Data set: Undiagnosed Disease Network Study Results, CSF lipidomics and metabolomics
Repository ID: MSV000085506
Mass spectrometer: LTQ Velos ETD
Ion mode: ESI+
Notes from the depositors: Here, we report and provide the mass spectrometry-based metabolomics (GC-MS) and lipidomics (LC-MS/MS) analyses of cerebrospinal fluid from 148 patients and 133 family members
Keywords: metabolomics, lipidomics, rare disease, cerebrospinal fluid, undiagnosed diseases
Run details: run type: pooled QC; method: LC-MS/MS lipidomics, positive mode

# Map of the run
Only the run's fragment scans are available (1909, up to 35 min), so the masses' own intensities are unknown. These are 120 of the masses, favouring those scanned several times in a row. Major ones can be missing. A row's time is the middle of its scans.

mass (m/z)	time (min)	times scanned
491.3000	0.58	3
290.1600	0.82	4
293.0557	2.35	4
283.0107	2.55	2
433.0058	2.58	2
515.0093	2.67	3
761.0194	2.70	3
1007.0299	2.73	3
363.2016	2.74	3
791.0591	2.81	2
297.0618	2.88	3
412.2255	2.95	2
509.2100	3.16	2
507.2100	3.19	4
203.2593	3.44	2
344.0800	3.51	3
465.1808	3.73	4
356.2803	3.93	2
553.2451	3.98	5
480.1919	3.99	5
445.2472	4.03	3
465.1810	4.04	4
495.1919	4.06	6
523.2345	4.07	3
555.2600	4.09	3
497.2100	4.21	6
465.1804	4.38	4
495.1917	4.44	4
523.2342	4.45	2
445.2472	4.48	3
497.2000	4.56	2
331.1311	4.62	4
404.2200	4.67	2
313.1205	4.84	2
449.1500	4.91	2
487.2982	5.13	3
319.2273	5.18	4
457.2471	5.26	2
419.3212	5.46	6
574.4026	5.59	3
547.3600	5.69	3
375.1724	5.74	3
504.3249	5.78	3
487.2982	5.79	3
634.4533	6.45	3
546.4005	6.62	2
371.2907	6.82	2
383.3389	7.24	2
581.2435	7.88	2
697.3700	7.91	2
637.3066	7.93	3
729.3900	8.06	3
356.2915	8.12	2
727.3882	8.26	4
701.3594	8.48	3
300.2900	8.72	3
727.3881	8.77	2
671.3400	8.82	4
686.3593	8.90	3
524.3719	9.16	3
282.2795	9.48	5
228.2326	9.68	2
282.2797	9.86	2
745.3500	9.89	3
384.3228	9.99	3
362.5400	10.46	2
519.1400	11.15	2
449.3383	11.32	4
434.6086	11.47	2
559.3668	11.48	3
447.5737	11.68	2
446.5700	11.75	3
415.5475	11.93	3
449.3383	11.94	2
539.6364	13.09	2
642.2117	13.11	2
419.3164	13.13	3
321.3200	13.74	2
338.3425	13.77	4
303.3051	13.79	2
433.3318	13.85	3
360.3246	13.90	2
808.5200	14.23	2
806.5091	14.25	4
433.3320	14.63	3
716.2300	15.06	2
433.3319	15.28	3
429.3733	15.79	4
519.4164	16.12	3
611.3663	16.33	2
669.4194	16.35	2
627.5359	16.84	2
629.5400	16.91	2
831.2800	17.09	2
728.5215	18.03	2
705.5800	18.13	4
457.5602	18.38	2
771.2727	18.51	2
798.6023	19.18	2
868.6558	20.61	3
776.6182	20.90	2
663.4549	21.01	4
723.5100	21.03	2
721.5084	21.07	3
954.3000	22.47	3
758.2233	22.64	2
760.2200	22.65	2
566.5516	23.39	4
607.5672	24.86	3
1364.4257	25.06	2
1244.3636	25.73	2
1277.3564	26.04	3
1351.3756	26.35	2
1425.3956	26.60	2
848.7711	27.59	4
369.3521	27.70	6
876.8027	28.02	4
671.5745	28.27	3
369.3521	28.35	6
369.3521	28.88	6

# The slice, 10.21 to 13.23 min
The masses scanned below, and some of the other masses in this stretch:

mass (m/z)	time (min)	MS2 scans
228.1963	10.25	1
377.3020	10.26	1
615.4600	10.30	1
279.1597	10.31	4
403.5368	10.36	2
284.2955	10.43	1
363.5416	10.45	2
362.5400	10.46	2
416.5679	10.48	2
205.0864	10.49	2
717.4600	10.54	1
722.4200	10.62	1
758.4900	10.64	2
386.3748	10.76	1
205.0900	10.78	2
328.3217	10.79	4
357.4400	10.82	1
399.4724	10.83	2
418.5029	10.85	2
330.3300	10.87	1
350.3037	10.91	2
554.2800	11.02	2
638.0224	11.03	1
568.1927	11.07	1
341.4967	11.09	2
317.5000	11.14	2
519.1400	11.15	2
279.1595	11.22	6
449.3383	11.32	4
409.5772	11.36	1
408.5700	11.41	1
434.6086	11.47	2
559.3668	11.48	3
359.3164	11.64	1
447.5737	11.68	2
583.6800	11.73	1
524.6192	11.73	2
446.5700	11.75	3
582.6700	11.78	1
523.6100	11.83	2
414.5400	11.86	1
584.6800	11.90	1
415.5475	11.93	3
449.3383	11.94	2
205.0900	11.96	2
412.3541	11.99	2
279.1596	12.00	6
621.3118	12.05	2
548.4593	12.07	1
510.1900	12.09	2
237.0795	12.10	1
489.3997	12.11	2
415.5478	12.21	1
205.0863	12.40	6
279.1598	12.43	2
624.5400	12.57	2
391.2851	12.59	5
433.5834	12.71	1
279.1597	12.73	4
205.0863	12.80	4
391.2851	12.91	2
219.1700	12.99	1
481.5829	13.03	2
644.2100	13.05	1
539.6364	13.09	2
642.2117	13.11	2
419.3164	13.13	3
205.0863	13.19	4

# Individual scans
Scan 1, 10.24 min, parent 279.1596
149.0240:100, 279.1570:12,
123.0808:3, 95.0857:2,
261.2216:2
[M+H]+ of C16H22O4; a weak lead is Dibutyl phthalate, CCCCOC(=O)c1ccccc1C(=O)OCCCC or something close to it. (p = 0.52). Class: Benzene and substituted derivatives.
Fragment ions: 149.0240 C8H5O3+ loss of C8H18O | 279.1570 precursor

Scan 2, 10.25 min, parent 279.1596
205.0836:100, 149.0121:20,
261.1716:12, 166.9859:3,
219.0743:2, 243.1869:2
The ion is C16H23O4+. A better scan would help confirm this. Some main peaks are unassigned, so the spectrum may be mixed.

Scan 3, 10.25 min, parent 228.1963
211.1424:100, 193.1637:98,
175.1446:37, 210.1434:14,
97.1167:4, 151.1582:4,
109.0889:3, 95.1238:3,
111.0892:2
Tentative composition C13H26NO2+. Some main peaks are unassigned, so the spectrum may be mixed.

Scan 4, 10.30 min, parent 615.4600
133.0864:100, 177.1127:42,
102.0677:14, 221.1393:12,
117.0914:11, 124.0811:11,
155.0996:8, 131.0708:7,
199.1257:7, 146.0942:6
Formula candidates: C33H63N2O8+ 0.09. Low-mass fragments fit 133.0864 C6H13O3+, 131.0708 C6H11O3+, 117.0914 C6H13O2+.

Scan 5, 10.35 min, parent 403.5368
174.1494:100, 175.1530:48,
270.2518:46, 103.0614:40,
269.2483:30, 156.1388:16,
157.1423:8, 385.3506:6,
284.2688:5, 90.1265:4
Low-mass fragments fit 174.1494 C9H20NO2+, 156.1388 C9H18NO+.

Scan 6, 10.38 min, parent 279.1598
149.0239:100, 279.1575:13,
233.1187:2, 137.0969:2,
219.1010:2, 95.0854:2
[M+H]+ of C16H22O4; a weak lead is Dibutyl phthalate, CCCCOC(=O)c1ccccc1C(=O)OCCCC or something close to it. (p = 0.51). Class: Benzene and substituted derivatives.
Fragment ions: 149.0239 C8H5O3+ loss of C8H18O | 279.1575 precursor

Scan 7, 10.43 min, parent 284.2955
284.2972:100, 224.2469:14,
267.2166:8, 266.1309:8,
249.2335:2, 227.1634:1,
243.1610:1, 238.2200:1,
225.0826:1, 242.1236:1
Tentative composition C18H38NO+.

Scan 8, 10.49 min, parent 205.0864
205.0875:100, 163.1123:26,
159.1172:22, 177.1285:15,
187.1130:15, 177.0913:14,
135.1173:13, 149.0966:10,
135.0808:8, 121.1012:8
Tentative composition C12H13O3+. A better scan would help confirm this.

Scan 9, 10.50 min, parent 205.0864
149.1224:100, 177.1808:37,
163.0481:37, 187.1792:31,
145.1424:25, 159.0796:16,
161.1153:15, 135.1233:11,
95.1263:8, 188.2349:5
Tentative composition C12H13O3+. A better scan would help confirm this. Some main peaks are unassigned, so the spectrum may be mixed.

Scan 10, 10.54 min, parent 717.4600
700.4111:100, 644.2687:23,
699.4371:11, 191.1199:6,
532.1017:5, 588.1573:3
Tentative composition C42H61N4O6+. A better scan would help confirm this. Some main peaks are unassigned, so the spectrum may be mixed.

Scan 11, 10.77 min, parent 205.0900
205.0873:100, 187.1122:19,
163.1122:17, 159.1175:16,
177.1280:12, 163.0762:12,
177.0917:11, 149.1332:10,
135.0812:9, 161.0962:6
Not annotated.

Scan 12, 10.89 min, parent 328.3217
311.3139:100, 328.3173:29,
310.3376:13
The ion is C20H42NO2+. A better scan would help confirm this. Some main peaks are unassigned, so the spectrum may be mixed.

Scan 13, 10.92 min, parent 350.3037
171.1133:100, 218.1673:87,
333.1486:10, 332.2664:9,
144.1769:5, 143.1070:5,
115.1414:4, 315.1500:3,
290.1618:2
Tentative composition C20H41NNaO2+. This ion alone may not settle the call.

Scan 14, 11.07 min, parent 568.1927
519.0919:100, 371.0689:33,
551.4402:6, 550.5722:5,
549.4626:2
Reads as siloxane background ion. A better scan would help confirm this. (p = 0.93)

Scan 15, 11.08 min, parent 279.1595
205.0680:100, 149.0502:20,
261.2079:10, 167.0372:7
The ion is C16H23O4+. A better scan would help confirm this. Some main peaks are unassigned, so the spectrum may be mixed.

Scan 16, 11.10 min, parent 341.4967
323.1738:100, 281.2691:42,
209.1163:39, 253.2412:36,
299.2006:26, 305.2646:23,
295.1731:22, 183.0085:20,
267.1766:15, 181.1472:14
No annotation.

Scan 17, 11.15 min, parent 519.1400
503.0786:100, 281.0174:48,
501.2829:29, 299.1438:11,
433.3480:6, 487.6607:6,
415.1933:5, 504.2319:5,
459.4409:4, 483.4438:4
Reads as siloxane background ion. A better scan would help confirm this. (p = 0.93)

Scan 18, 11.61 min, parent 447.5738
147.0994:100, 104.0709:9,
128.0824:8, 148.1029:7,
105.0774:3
Low-mass fragments fit 128.0824 C5H10N3O+, 104.0709 C4H10NO2+.

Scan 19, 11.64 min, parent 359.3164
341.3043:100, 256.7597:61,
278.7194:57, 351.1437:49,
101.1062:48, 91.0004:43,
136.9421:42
The ion is C21H43O4+.

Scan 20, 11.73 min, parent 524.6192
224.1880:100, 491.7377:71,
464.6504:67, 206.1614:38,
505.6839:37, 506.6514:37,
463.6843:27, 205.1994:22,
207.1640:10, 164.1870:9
Reads as inorganic or metal-containing ion. A better scan would help confirm this. (p = 0.78)

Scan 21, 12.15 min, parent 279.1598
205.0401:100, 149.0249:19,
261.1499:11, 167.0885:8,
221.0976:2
Tentative composition C16H23O4+. A better scan would help confirm this. Some main peaks are unassigned, so the spectrum may be mixed.

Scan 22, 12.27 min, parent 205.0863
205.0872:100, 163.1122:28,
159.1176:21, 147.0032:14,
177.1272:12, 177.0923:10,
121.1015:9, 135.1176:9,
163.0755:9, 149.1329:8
Tentative composition C12H13O3+. A better scan would help confirm this.

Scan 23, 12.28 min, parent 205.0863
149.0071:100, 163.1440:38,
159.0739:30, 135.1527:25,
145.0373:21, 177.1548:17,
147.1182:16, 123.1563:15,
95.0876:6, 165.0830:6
The ion is C12H13O3+. Possibly formed in the source. Some main peaks are unassigned, so the spectrum may be mixed.

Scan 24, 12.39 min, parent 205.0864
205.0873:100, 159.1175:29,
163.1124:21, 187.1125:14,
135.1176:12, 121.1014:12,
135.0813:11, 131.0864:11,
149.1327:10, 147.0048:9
Tentative composition C12H13O3+. A better scan would help confirm this.

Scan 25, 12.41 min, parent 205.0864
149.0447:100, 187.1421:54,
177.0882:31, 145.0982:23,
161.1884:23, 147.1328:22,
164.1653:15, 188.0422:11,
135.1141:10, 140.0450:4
Tentative composition C12H13O3+. A better scan would help confirm this. Some main peaks are unassigned, so the spectrum may be mixed.

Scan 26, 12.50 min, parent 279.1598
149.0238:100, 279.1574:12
Likely formula C16H22O4 ([M+H]+, ion C16H23O4+). (p = 0.86). Class: Benzene and substituted derivatives.
Fragment ions: 149.0238 C8H5O3+ loss of C8H18O | 279.1574 precursor

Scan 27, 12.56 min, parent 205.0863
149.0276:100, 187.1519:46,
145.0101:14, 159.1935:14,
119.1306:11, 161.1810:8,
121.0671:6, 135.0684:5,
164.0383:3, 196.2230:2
Tentative composition C12H13O3+. A better scan would help confirm this. Some main peaks are unassigned, so the spectrum may be mixed.

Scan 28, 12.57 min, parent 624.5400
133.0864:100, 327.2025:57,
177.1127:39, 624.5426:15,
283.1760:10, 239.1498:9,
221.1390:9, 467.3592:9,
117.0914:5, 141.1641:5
Tentative composition C34H74NO8+. (p = 0.52).
Candidates for C34H70O8 [M+NH4]+, with the chance of each: 0.29 CCCCCCCCCCOCCOCCOCCOCCOCCOCCOCCOCCCCCCCCCC | 0.71 not listed
Fragment ions: 117.0914 C6H13O2+ | 141.1641 C10H21+ | 239.1498 C10H23O6+ | 283.1760 C12H27O7+ | 327.2025 C14H31O8+ | 467.3592 C24H51O8+ loss of C10H23N | 624.5426 precursor

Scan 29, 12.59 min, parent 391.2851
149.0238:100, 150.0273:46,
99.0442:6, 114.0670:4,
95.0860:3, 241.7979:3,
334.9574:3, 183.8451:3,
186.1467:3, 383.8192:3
Likely formula C24H38O4 ([M+H]+, ion C24H39O4+). (p = 0.78). Class: Benzene and substituted derivatives.
Candidates for C24H38O4 [M+H]+, with the chance of each: 0.07 Diisooctyl phthalate, CC(C)CCCCCOC(=O)c1ccccc1C(=O)OCCCCCC(C)C | 0.06 Dioctyl Phthalate, CCCCCCCCOC(=O)c1ccccc1C(=O)OCCCCCCCC | 0.05 Di-n-2-propylpentylphthalate, CCCC(CCC)COC(=O)c1ccccc1C(=O)OCC(CCC)CCC | 0.82 not listed
Fragment ions: 99.0442 C5H7O2+ | 149.0238 C8H5O3+

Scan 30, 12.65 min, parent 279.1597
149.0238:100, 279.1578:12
[M+H]+ of C16H22O4; a weak lead is Dibutyl phthalate, CCCCOC(=O)c1ccccc1C(=O)OCCCC or something close to it. (p = 0.52). Class: Benzene and substituted derivatives.
Fragment ions: 149.0238 C8H5O3+ loss of C8H18O | 279.1578 precursor

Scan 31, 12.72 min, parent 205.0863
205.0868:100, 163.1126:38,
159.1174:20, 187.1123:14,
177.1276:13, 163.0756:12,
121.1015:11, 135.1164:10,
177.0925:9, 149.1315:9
Tentative composition C12H13O3+. A better scan would help confirm this.

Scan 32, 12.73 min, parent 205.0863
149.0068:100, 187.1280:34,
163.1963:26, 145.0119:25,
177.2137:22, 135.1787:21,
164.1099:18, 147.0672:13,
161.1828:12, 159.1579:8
Tentative composition C12H13O3+. A better scan would help confirm this. Some main peaks are unassigned, so the spectrum may be mixed.

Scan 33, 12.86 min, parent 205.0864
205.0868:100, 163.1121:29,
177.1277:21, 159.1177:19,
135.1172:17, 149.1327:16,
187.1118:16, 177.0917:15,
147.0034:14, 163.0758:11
Tentative composition C12H13O3+. A better scan would help confirm this.

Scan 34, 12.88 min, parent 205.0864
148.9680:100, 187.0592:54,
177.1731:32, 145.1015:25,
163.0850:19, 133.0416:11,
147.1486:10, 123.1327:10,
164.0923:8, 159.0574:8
Tentative composition C12H13O3+. A better scan would help confirm this. Some main peaks are unassigned, so the spectrum may be mixed.

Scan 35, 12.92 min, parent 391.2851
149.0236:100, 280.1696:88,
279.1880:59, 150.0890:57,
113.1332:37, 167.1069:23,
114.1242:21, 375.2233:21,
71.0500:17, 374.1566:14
Likely formula C24H38O4 ([M+H]+, ion C24H39O4+). (p = 0.73). Class: Benzene and substituted derivatives.
Candidates for C24H38O4 [M+H]+, with the chance of each: 0.05 bis(3-methylheptan-3-yl) benzene-1,2-dicarboxylate, CCCCC(C)(CC)OC(=O)c1ccccc1C(=O)OC(C)(CC)CCCC | 0.04 Diisooctyl phthalate, CC(C)CCCCCOC(=O)c1ccccc1C(=O)OCCCCCC(C)C | 0.04 Dioctyl Phthalate, CCCCCCCCOC(=O)c1ccccc1C(=O)OCCCCCCCC | 0.04 bis(4,4-dimethylhexyl) benzene-1,2-dicarboxylate, CCC(C)(C)CCCOC(=O)c1ccccc1C(=O)OCCCC(C)(C)CC | 0.83 not listed
Fragment ions: 71.0500 C4H7O+ | 113.1332 C8H17+ | 149.0236 C8H5O3+ | 167.1069 C10H15O2+

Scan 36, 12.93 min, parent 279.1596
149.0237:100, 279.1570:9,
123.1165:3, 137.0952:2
[M+H]+ of C16H22O4; a weak lead is Dibutyl phthalate, CCCCOC(=O)c1ccccc1C(=O)OCCCC or something close to it. (p = 0.51). Class: Benzene and substituted derivatives.
Fragment ions: 149.0237 C8H5O3+ loss of C8H18O | 279.1570 precursor

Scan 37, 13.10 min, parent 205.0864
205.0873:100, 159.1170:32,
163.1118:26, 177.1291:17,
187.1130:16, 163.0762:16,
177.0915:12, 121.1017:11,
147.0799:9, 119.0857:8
Tentative composition C12H13O3+. A better scan would help confirm this.

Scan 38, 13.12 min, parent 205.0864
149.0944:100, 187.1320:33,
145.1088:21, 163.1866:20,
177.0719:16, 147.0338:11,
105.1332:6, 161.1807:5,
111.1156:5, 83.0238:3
Tentative composition C12H13O3+. A better scan would help confirm this. Some main peaks are unassigned, so the spectrum may be mixed.

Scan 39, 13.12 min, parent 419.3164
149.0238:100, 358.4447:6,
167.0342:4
[M+H]+ of C26H42O4; a weak lead is Diisononyl phthalate, CC(C)CCCCCCOC(=O)c1ccccc1C(=O)OCCCCCCC(C)C or something close to it. (p = 0.51). Class: Benzene and substituted derivatives.
Fragment ions: 149.0238 C8H5O3+

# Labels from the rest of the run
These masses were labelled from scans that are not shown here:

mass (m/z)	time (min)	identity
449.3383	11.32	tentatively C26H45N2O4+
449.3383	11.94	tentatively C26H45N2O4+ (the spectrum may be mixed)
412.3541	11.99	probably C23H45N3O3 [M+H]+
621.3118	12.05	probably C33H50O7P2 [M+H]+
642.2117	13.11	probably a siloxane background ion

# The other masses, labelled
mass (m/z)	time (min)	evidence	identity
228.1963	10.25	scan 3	tentatively C13H26NO2+ (the spectrum may be mixed)
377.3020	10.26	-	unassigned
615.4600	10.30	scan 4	unassigned
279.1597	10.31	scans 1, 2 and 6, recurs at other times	tentatively Dibutyl phthalate or an isomer, C16H22O4 [M+H]+, usually a lab contaminant (perhaps background, or a peak's tail)
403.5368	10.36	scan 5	unassigned
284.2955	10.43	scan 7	tentatively C18H38NO+
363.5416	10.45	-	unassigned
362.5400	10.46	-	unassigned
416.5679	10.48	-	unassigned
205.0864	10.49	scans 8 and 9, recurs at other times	tentatively C12H13O3+ (perhaps background, or a peak's tail)
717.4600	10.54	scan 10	tentatively C42H61N4O6+ (the spectrum may be mixed)
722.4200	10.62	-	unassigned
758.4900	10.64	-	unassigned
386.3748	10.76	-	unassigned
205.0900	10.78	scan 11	unassigned
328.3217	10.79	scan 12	probably C20H42NO2+ (the spectrum may be mixed)
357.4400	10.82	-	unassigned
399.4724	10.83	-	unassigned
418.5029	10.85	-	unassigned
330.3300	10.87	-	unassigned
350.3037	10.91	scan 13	tentatively C20H41NNaO2+
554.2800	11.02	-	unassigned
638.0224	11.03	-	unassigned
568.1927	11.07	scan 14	probably a siloxane background ion
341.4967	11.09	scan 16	unassigned
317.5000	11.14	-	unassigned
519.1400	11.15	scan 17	probably a siloxane background ion
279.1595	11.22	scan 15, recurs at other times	probably C16H23O4+ (the spectrum may be mixed) (perhaps background, or a peak's tail)
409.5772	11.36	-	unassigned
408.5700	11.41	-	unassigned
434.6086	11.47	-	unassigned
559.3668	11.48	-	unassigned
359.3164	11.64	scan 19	probably C21H43O4+
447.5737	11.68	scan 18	unassigned
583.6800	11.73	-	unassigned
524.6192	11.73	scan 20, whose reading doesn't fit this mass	unassigned
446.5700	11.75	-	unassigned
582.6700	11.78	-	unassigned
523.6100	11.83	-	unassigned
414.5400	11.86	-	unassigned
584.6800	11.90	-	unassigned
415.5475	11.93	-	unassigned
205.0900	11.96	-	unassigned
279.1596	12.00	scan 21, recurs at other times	tentatively C16H23O4+ (the spectrum may be mixed) (perhaps background, or a peak's tail)
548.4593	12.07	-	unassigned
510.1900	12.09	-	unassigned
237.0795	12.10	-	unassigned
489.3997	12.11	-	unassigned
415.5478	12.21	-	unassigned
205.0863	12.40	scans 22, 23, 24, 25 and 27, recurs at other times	tentatively C12H13O3+ (perhaps background, or a peak's tail)
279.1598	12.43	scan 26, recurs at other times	probably C16H22O4 [M+H]+ (perhaps background, or a peak's tail)
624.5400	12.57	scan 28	tentatively C34H74NO8+
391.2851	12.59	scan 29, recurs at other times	probably C24H38O4 [M+H]+ (perhaps background, or a peak's tail)
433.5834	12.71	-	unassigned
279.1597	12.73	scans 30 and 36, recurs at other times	tentatively Dibutyl phthalate or an isomer, C16H22O4 [M+H]+, usually a lab contaminant (perhaps background, or a peak's tail)
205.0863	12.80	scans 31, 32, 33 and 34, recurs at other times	tentatively C12H13O3+ (perhaps background, or a peak's tail)
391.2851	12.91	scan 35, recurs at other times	probably C24H38O4 [M+H]+ (perhaps background, or a peak's tail)
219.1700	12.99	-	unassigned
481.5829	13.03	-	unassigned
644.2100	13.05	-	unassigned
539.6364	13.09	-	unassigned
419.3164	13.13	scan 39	tentatively Diisononyl phthalate or an isomer, C26H42O4 [M+H]+, usually a lab contaminant
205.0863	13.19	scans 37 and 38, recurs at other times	tentatively C12H13O3+ (perhaps background, or a peak's tail)